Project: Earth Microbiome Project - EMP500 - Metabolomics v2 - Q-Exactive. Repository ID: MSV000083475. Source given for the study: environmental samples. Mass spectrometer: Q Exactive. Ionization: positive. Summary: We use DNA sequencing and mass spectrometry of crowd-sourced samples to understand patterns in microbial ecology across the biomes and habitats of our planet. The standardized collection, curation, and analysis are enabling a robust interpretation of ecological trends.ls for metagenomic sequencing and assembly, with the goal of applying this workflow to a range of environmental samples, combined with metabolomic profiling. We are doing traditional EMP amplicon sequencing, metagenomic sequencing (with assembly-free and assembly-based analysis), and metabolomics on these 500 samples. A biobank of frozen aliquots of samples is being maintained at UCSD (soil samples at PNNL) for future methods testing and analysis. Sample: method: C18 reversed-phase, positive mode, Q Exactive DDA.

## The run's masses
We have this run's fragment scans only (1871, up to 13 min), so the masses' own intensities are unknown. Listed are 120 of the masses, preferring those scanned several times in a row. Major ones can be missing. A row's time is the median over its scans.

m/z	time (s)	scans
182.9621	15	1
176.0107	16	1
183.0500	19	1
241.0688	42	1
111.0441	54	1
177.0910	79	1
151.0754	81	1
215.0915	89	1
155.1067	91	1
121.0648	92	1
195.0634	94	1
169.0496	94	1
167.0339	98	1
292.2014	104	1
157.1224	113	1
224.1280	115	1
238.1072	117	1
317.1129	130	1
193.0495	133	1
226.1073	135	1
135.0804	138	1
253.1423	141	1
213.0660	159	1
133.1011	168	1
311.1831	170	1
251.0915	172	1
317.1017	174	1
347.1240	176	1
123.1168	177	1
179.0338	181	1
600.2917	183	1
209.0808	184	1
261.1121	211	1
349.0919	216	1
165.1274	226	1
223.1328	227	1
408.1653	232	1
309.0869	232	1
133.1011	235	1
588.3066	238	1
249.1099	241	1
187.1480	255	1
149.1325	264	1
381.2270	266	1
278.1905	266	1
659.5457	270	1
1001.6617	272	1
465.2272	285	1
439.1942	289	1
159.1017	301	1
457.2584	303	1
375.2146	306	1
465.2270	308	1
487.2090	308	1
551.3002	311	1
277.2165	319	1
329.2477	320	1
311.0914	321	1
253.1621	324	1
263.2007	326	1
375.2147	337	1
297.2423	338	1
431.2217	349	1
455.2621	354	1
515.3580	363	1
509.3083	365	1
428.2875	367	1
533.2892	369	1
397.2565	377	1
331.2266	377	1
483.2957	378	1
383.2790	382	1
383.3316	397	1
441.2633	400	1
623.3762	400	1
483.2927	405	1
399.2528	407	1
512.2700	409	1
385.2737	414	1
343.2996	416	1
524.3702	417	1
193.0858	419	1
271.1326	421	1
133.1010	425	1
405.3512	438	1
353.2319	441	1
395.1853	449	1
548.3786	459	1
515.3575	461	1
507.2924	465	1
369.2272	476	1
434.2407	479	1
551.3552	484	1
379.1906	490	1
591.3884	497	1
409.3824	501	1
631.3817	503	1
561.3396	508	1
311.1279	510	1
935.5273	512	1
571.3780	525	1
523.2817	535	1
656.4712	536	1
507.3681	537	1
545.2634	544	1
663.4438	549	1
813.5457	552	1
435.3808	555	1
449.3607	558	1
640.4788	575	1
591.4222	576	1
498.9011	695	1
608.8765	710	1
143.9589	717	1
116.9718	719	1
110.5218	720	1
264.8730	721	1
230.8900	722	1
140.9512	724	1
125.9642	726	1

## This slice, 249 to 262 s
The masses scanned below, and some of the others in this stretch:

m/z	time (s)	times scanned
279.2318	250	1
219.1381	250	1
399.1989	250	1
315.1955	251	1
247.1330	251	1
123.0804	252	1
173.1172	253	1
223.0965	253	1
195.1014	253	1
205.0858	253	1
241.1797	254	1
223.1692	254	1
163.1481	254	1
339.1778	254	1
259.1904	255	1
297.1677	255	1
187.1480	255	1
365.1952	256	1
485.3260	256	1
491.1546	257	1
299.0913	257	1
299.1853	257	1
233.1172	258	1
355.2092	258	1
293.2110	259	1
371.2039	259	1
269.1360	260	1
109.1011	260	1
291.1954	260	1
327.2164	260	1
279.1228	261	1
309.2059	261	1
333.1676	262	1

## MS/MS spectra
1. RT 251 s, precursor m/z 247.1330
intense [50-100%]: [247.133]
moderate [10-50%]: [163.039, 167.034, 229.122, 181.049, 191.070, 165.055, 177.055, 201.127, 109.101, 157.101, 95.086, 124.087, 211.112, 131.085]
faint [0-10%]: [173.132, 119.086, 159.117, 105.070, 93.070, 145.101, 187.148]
The ion is C15H19O3+.
Peak formulas, by exact mass:
  247.133 = precursor
  229.122 = C15H17O2+
  211.112 = C15H15O+
  201.127 = C14H17O+
  191.070 = C11H11O3+
  177.055 = C10H9O3+
  173.132 = C13H17+
  165.055 = C9H9O3+
  163.039 = C9H7O3+
  159.117 = C12H15+
  157.101 = C12H13+
  145.101 = C11H13+
  131.085 = C10H11+
  119.086 = C9H11+
  109.101 = C8H13+
  105.070 = C8H9+
  95.086 = C7H11+
  93.070 = C7H9+

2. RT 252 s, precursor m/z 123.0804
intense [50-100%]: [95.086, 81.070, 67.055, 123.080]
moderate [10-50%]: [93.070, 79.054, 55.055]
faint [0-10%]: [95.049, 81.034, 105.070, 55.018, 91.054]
The ion is C8H11O+.
Peak formulas, by exact mass:
  123.080 = precursor
  105.070 = C8H9+
  95.086 = C7H11+
  95.049 = C6H7O+
  93.070 = C7H9+
  81.070 = C6H9+
  81.034 = C5H5O+
  79.054 = C6H7+
  67.055 = C5H7+
  55.055 = C4H7+

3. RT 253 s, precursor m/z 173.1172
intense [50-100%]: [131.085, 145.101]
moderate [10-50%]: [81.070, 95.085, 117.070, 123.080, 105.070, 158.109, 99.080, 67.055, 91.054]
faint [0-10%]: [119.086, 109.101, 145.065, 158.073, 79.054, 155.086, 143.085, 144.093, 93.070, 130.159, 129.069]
C9H17O3+; most likely C9H16O3 as [M+H]+. No structure assigned.

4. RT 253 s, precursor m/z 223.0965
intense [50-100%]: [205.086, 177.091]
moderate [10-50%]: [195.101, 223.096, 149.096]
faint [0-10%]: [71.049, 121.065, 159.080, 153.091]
C12H15O4+; most likely C12H14O4 as [M+H]+. No structure assigned.
Peak formulas, by exact mass:
  223.096 = precursor
  205.086 = C12H13O3+
  195.101 = C11H15O3+
  177.091 = C11H13O2+
  149.096 = C10H13O+
  121.065 = C8H9O+
  71.049 = C4H7O+

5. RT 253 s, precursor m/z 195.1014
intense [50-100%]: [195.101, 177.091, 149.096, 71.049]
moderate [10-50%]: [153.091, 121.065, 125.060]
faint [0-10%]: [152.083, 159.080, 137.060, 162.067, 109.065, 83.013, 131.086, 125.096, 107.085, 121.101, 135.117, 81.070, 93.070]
The ion is C11H15O3+.
Peak formulas, by exact mass:
  195.101 = precursor
  177.091 = C11H13O2+
  159.080 = C11H11O+
  153.091 = C9H13O2+
  152.083 = C9H12O2+•
  149.096 = C10H13O+
  137.060 = C8H9O2+
  131.086 = C10H11+
  125.096 = C8H13O+
  125.060 = C7H9O2+
  121.065 = C8H9O+
  109.065 = C7H9O+
  83.013 = C4H3O2+
  71.049 = C4H7O+

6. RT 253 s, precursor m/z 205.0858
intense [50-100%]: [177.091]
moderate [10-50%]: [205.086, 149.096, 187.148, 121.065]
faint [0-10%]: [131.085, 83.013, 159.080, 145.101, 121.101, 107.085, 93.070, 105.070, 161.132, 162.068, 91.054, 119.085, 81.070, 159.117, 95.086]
Elutes with scan 4, and together they fit one molecule, C12H14O4, as [M+H]+ there and [M+H-H2O]+ here. So this ion is probably C12H13O3+.
Peak formulas, by exact mass:
  205.086 = precursor
  177.091 = C11H13O2+
  159.080 = C11H11O+
  149.096 = C10H13O+
  131.085 = C10H11+
  121.065 = C8H9O+
  107.085 = C8H11+
  93.070 = C7H9+
  83.013 = C4H3O2+

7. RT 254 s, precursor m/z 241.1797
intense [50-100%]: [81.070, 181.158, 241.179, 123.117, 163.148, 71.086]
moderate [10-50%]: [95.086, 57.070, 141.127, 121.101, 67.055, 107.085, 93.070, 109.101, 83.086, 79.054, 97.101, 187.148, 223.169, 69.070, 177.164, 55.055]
Level 3: related to the [M+H-H2O]+ ion of 8-hydroxy-8-(3-octyloxiran-2-yl)octanoic acid, CCCCCCCCC1OC1C(O)CCCCCCC(=O)O, with -C4H8 (-56.0626 Da). 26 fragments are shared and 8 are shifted. That gives C14H25O3+. The scaffold is a hypothesis.
Peak formulas, by exact mass:
  241.179 = precursor
  223.169 = C14H23O2+
  187.148 = C14H19+
  177.164 = C13H21+
  141.127 = C9H17O+
  123.117 = C9H15+
  109.101 = C8H13+
  107.085 = C8H11+
  97.101 = C7H13+
  95.086 = C7H11+
  93.070 = C7H9+
  83.086 = C6H11+
  81.070 = C6H9+
  79.054 = C6H7+
  71.086 = C5H11+
  69.070 = C5H9+
  67.055 = C5H7+
  57.070 = C4H9+
  55.055 = C4H7+

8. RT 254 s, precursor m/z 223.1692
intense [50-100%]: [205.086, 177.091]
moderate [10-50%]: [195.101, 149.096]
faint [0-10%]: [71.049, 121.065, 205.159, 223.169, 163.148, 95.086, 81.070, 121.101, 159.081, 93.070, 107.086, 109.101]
Ion formula probably C14H23O2+. Some main peaks are unassigned, so the spectrum may be mixed.

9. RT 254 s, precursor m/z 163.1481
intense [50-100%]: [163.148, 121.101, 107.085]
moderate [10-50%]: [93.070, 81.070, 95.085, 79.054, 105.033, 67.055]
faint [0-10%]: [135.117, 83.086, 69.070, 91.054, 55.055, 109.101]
The ion is C12H19+.
Peak formulas, by exact mass:
  163.148 = precursor
  135.117 = C10H15+
  107.085 = C8H11+
  95.085 = C7H11+
  93.070 = C7H9+
  91.054 = C7H7+
  83.086 = C6H11+
  81.070 = C6H9+
  79.054 = C6H7+
  69.070 = C5H9+
  67.055 = C5H7+
  55.055 = C4H7+

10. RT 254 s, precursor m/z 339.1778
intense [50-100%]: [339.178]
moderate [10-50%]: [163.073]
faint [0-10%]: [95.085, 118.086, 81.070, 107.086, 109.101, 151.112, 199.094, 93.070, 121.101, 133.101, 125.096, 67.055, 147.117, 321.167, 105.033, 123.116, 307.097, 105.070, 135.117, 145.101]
Ion formula probably C16H28NaO6+. This ion alone may not settle the call.
Peak formulas, by exact mass:
  339.178 = precursor
  321.167 = C16H26NaO5+
  199.094 = C8H16NaO4+
  163.073 = C8H12NaO2+
  151.112 = C10H15O+
  147.117 = C11H15+
  145.101 = C11H13+
  135.117 = C10H15+
  133.101 = C10H13+
  125.096 = C8H13O+
  123.116 = C9H15+
  109.101 = C8H13+
  107.086 = C8H11+
  105.070 = C8H9+
  105.033 = C7H5O+
  95.085 = C7H11+
  93.070 = C7H9+
  81.070 = C6H9+
  67.055 = C5H7+

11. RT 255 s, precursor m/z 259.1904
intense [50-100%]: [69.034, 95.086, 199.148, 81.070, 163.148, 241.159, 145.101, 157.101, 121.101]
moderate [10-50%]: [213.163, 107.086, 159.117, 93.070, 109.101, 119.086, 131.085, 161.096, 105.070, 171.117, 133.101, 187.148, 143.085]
Ion formula probably C14H27O4+.
Peak formulas, by exact mass:
  187.148 = C14H19+
  171.117 = C13H15+
  163.148 = C12H19+
  161.096 = C11H13O+
  159.117 = C12H15+
  157.101 = C12H13+
  145.101 = C11H13+
  143.085 = C11H11+
  133.101 = C10H13+
  131.085 = C10H11+
  119.086 = C9H11+
  109.101 = C8H13+
  107.086 = C8H11+
  105.070 = C8H9+
  95.086 = C7H11+
  93.070 = C7H9+
  81.070 = C6H9+
  69.034 = C4H5O+

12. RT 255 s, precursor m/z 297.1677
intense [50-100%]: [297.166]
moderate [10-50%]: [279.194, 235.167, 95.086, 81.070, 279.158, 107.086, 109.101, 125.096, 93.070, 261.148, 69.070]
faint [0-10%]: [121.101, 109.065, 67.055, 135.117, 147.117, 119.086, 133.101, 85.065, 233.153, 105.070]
Mass differences fit H2O to 279.158. By mass alone: 147.117 C11H15+, 135.117 C10H15+, 133.101 C10H13+, 125.096 C8H13O+, 119.086 C9H11+, 109.101 C8H13+, 109.065 C7H9O+, 107.086 C8H11+, 105.070 C8H9+, 95.086 C7H11+, 93.070 C7H9+, 85.065 C5H9O+, 81.070 C6H9+, 69.070 C5H9+, 67.055 C5H7+.

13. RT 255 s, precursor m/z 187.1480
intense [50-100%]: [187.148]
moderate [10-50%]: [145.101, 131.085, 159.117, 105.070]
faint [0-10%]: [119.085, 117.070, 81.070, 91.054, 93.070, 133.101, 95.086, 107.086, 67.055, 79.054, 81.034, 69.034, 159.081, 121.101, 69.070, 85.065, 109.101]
The ion is C14H19+.
Peak formulas, by exact mass:
  187.148 = precursor
  159.117 = C12H15+
  145.101 = C11H13+
  133.101 = C10H13+
  131.085 = C10H11+
  119.085 = C9H11+
  117.070 = C9H9+
  107.086 = C8H11+
  105.070 = C8H9+
  95.086 = C7H11+
  93.070 = C7H9+
  91.054 = C7H7+
  81.070 = C6H9+
  79.054 = C6H7+
  69.070 = C5H9+
  67.055 = C5H7+

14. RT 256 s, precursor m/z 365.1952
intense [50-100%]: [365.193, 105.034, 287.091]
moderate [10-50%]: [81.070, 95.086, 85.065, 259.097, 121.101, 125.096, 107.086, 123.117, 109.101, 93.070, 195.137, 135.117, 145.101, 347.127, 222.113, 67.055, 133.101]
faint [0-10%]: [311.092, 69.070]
By mass alone: 145.101 C11H13+, 135.117 C10H15+, 133.101 C10H13+, 125.096 C8H13O+, 123.117 C9H15+, 109.101 C8H13+, 107.086 C8H11+, 95.086 C7H11+, 93.070 C7H9+, 85.065 C5H9O+, 81.070 C6H9+, 69.070 C5H9+, 67.055 C5H7+.

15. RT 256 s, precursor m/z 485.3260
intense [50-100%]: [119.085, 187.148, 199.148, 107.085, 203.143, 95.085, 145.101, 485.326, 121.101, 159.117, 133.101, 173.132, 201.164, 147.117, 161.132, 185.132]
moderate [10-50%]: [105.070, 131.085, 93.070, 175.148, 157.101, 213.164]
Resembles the [M+H-H2O]+ spectrum of Asiatic Acid (CC1CCC2(C(=O)O)CCC3(C)C(=CCC4C5(C)CC(O)C(O)C(C)(CO)C5CCC43C)C2C1C, m/z 471.3469); the precursor differs by +O -H2. 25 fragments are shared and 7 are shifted. That gives C30H45O5+. Treat the relationship as a lead only.
Peak formulas, by exact mass:
  485.326 = precursor
  213.164 = C16H21+
  203.143 = C14H19O+
  201.164 = C15H21+
  199.148 = C15H19+
  187.148 = C14H19+
  175.148 = C13H19+
  173.132 = C13H17+
  161.132 = C12H17+
  159.117 = C12H15+
  157.101 = C12H13+
  147.117 = C11H15+
  145.101 = C11H13+
  133.101 = C10H13+
  131.085 = C10H11+
  119.085 = C9H11+
  107.085 = C8H11+
  105.070 = C8H9+
  95.085 = C7H11+
  93.070 = C7H9+

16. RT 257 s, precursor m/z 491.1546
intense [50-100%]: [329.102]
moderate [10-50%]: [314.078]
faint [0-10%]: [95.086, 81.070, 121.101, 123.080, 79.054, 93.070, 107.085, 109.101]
The ion is C24H27O11+. Likely class: Flavonoids.
Peak formulas, by exact mass:
  329.102 = C18H17O6+
  314.078 = C17H14O6+•
  123.080 = C8H11O+
  95.086 = C7H11+
  81.070 = C6H9+

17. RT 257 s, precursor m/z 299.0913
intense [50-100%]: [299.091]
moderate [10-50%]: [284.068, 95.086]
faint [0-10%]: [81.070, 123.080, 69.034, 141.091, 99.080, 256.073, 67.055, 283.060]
C17H15O5+; most likely C17H14O5 as [M+H]+. No structure assigned.
Candidates for C17H14O5 [M+H]+, with the chance of each:
  0.07 8-desmethyl-sideroxylin, COc1cc2oc(-c3ccc(O)cc3)cc(=O)c2c(O)c1C
  0.07 7-hydroxy-8-methoxy-2-(4-methoxyphenyl)chromen-4-one, COc1ccc(-c2cc(=O)c3ccc(O)c(OC)c3o2)cc1
  0.86 not listed
Peak formulas, by exact mass:
  299.091 = precursor
  284.068 = C16H12O5+•
  81.070 = C6H9+
  69.034 = C4H5O+
  67.055 = C5H7+

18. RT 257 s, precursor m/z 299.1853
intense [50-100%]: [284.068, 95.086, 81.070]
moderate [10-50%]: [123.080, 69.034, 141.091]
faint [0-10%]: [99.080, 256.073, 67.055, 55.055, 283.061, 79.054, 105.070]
The ion is C16H27O5+.
Candidates, with the chance of each:
  0.07 2,3,10,11-tetrahydropyrenophorol, CC1CCC(O)CCC(=O)OC(C)CCC(O)CCC(=O)O1 as [M+H-H2O]+
  0.05 CC1CCC(O)CCC(=O)OC(C)CCCC=CC(=O)O1 as [M+H]+ (in silico)
  0.88 not listed
Peak formulas, by exact mass:
  141.091 = C8H13O2+
  123.080 = C8H11O+
  99.080 = C6H11O+
  95.086 = C7H11+
  81.070 = C6H9+
  69.034 = C4H5O+
  67.055 = C5H7+

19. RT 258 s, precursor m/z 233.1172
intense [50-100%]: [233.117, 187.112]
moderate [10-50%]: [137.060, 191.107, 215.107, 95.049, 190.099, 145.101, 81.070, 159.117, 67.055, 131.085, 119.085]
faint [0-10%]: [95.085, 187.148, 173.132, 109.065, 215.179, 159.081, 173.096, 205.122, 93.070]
C14H17O3+; most likely C14H16O3 as [M+H]+. No structure assigned.
Peak formulas, by exact mass:
  233.117 = precursor
  215.107 = C14H15O2+
  205.122 = C13H17O2+
  191.107 = C12H15O2+
  190.099 = C12H14O2+•
  187.112 = C13H15O+
  173.096 = C12H13O+
  159.117 = C12H15+
  159.081 = C11H11O+
  145.101 = C11H13+
  137.060 = C8H9O2+
  131.085 = C10H11+
  119.085 = C9H11+
  109.065 = C7H9O+
  95.085 = C7H11+
  95.049 = C6H7O+
  93.070 = C7H9+
  81.070 = C6H9+
  67.055 = C5H7+

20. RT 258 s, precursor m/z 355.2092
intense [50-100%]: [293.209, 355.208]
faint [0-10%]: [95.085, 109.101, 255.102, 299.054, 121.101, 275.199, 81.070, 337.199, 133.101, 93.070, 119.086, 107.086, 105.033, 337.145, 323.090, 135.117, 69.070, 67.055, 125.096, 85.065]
Ion formula probably C17H32NaO6+. This ion alone may not settle the call.
Peak formulas, by exact mass:
  355.208 = precursor
  337.199 = C17H30NaO5+
  293.209 = C16H30NaO3+
  135.117 = C10H15+
  133.101 = C10H13+
  119.086 = C9H11+
  109.101 = C8H13+
  107.086 = C8H11+
  105.033 = C7H5O+
  95.085 = C7H11+
  93.070 = C7H9+
  81.070 = C6H9+

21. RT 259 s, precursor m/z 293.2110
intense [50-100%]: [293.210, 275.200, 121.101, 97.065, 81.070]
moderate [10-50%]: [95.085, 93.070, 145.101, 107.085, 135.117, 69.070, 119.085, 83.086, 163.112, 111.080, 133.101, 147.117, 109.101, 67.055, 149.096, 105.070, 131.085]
The ion is C18H29O3+. Likely class: Fatty Acyls.
Peak formulas, by exact mass:
  293.210 = precursor
  275.200 = C18H27O2+
  163.112 = C11H15O+
  149.096 = C10H13O+
  147.117 = C11H15+
  145.101 = C11H13+
  135.117 = C10H15+
  133.101 = C10H13+
  131.085 = C10H11+
  119.085 = C9H11+
  111.080 = C7H11O+
  109.101 = C8H13+
  107.085 = C8H11+
  105.070 = C8H9+
  97.065 = C6H9O+
  95.085 = C7H11+
  93.070 = C7H9+
  83.086 = C6H11+
  81.070 = C6H9+
  69.070 = C5H9+
  67.055 = C5H7+

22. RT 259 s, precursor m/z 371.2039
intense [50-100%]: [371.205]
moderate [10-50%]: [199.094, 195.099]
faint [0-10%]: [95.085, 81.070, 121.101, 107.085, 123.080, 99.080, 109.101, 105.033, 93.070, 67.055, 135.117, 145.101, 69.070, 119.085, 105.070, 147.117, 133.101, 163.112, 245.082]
C17H32NaO7+; most likely C17H32O7 as [M+Na]+. No structure assigned.
Peak formulas, by exact mass:
  371.205 = precursor
  199.094 = C8H16NaO4+
  195.099 = C9H16NaO3+
  147.117 = C11H15+
  145.101 = C11H13+
  135.117 = C10H15+
  123.080 = C8H11O+
  119.085 = C9H11+
  109.101 = C8H13+
  107.085 = C8H11+
  105.070 = C8H9+
  105.033 = C7H5O+
  99.080 = C6H11O+
  95.085 = C7H11+
  93.070 = C7H9+
  81.070 = C6H9+
  69.070 = C5H9+
  67.055 = C5H7+

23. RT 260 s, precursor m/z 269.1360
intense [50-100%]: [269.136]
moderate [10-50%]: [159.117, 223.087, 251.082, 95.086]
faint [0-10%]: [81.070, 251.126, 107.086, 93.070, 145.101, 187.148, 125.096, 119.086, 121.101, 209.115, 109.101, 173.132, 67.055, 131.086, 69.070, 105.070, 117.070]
Ion formula probably C12H22NaO5+. Possibly formed in the source.
Peak formulas, by exact mass:
  269.136 = precursor
  251.126 = C12H20NaO4+
  209.115 = C10H18NaO3+
  145.101 = C11H13+
  131.086 = C10H11+
  125.096 = C8H13O+
  119.086 = C9H11+
  117.070 = C9H9+
  109.101 = C8H13+
  107.086 = C8H11+
  105.070 = C8H9+
  95.086 = C7H11+
  93.070 = C7H9+
  81.070 = C6H9+
  69.070 = C5H9+
  67.055 = C5H7+

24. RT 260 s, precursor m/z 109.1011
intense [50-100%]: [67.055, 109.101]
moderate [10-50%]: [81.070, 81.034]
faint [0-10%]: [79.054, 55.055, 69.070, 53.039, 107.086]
The ion is C8H13+. Possibly formed in the source.
Peak formulas, by exact mass:
  109.101 = precursor
  81.070 = C6H9+
  79.054 = C6H7+
  67.055 = C5H7+
  55.055 = C4H7+

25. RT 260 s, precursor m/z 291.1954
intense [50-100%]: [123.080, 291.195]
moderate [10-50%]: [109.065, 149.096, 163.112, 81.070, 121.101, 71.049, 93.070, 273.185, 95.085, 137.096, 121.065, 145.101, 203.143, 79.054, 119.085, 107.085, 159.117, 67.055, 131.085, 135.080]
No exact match. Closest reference: FA 18:3;O2 ([M+H-H2O]+ 293.2111), shifted by -2.0157 (-H2). (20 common, 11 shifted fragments) Ion formula C18H27O3+. The scaffold is a hypothesis.
Peak formulas, by exact mass:
  291.195 = precursor
  273.185 = C18H25O2+
  163.112 = C11H15O+
  159.117 = C12H15+
  149.096 = C10H13O+
  145.101 = C11H13+
  137.096 = C9H13O+
  135.080 = C9H11O+
  131.085 = C10H11+
  123.080 = C8H11O+
  121.065 = C8H9O+
  119.085 = C9H11+
  109.065 = C7H9O+
  107.085 = C8H11+
  95.085 = C7H11+
  93.070 = C7H9+
  81.070 = C6H9+
  79.054 = C6H7+
  71.049 = C4H7O+
  67.055 = C5H7+

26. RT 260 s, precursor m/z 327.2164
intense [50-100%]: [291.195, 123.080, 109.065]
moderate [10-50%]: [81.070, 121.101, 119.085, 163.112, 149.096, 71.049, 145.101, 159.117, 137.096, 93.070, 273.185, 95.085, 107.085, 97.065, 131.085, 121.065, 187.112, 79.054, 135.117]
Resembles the [M+H-H2O]+ spectrum of FA 18:2;O3 (m/z 311.2217); the precursor differs by +O. (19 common, 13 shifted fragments) That gives C18H31O5+. The scaffold is a hypothesis.
Peak formulas, by exact mass:
  291.195 = C18H27O3+
  273.185 = C18H25O2+
  163.112 = C11H15O+
  159.117 = C12H15+
  149.096 = C10H13O+
  145.101 = C11H13+
  137.096 = C9H13O+
  135.117 = C10H15+
  131.085 = C10H11+
  123.080 = C8H11O+
  121.065 = C8H9O+
  119.085 = C9H11+
  109.065 = C7H9O+
  107.085 = C8H11+
  97.065 = C6H9O+
  95.085 = C7H11+
  93.070 = C7H9+
  81.070 = C6H9+
  79.054 = C6H7+
  71.049 = C4H7O+

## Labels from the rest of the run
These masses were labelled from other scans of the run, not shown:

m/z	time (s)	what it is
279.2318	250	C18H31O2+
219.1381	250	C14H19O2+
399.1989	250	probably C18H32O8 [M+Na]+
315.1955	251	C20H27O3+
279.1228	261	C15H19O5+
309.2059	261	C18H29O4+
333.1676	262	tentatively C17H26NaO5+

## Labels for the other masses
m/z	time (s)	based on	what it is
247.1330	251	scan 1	C15H19O3+
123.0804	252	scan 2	C8H11O+
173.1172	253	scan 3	probably C9H16O3 [M+H]+
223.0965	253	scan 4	probably C12H14O4 [M+H]+
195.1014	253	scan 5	C11H15O3+
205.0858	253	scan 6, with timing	probably [M+H-H2O]+ of the molecule that gives 223.0965 (C12H14O4)
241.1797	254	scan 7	C14H25O3+
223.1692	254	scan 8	tentatively C14H23O2+ (the spectrum may be mixed)
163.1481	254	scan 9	C12H19+
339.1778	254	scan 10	tentatively C16H28NaO6+
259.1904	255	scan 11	tentatively C14H27O4+
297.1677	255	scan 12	no label
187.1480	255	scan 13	C14H19+
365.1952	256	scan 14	no label
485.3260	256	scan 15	C30H45O5+
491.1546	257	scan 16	C24H27O11+
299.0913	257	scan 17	probably C17H14O5 [M+H]+
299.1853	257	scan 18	C16H27O5+
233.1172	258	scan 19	probably C14H16O3 [M+H]+
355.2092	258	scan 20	tentatively C17H32NaO6+
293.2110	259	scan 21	C18H29O3+
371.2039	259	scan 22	probably C17H32O7 [M+Na]+
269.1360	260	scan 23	tentatively C12H22NaO5+
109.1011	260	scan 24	C8H13+
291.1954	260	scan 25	C18H27O3+
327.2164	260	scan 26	C18H31O5+

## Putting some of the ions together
- At 253 s, 2 masses probably come from one molecule, C12H14O4: 223.0965 [M+H]+ and 205.0858 [M+H-H2O]+.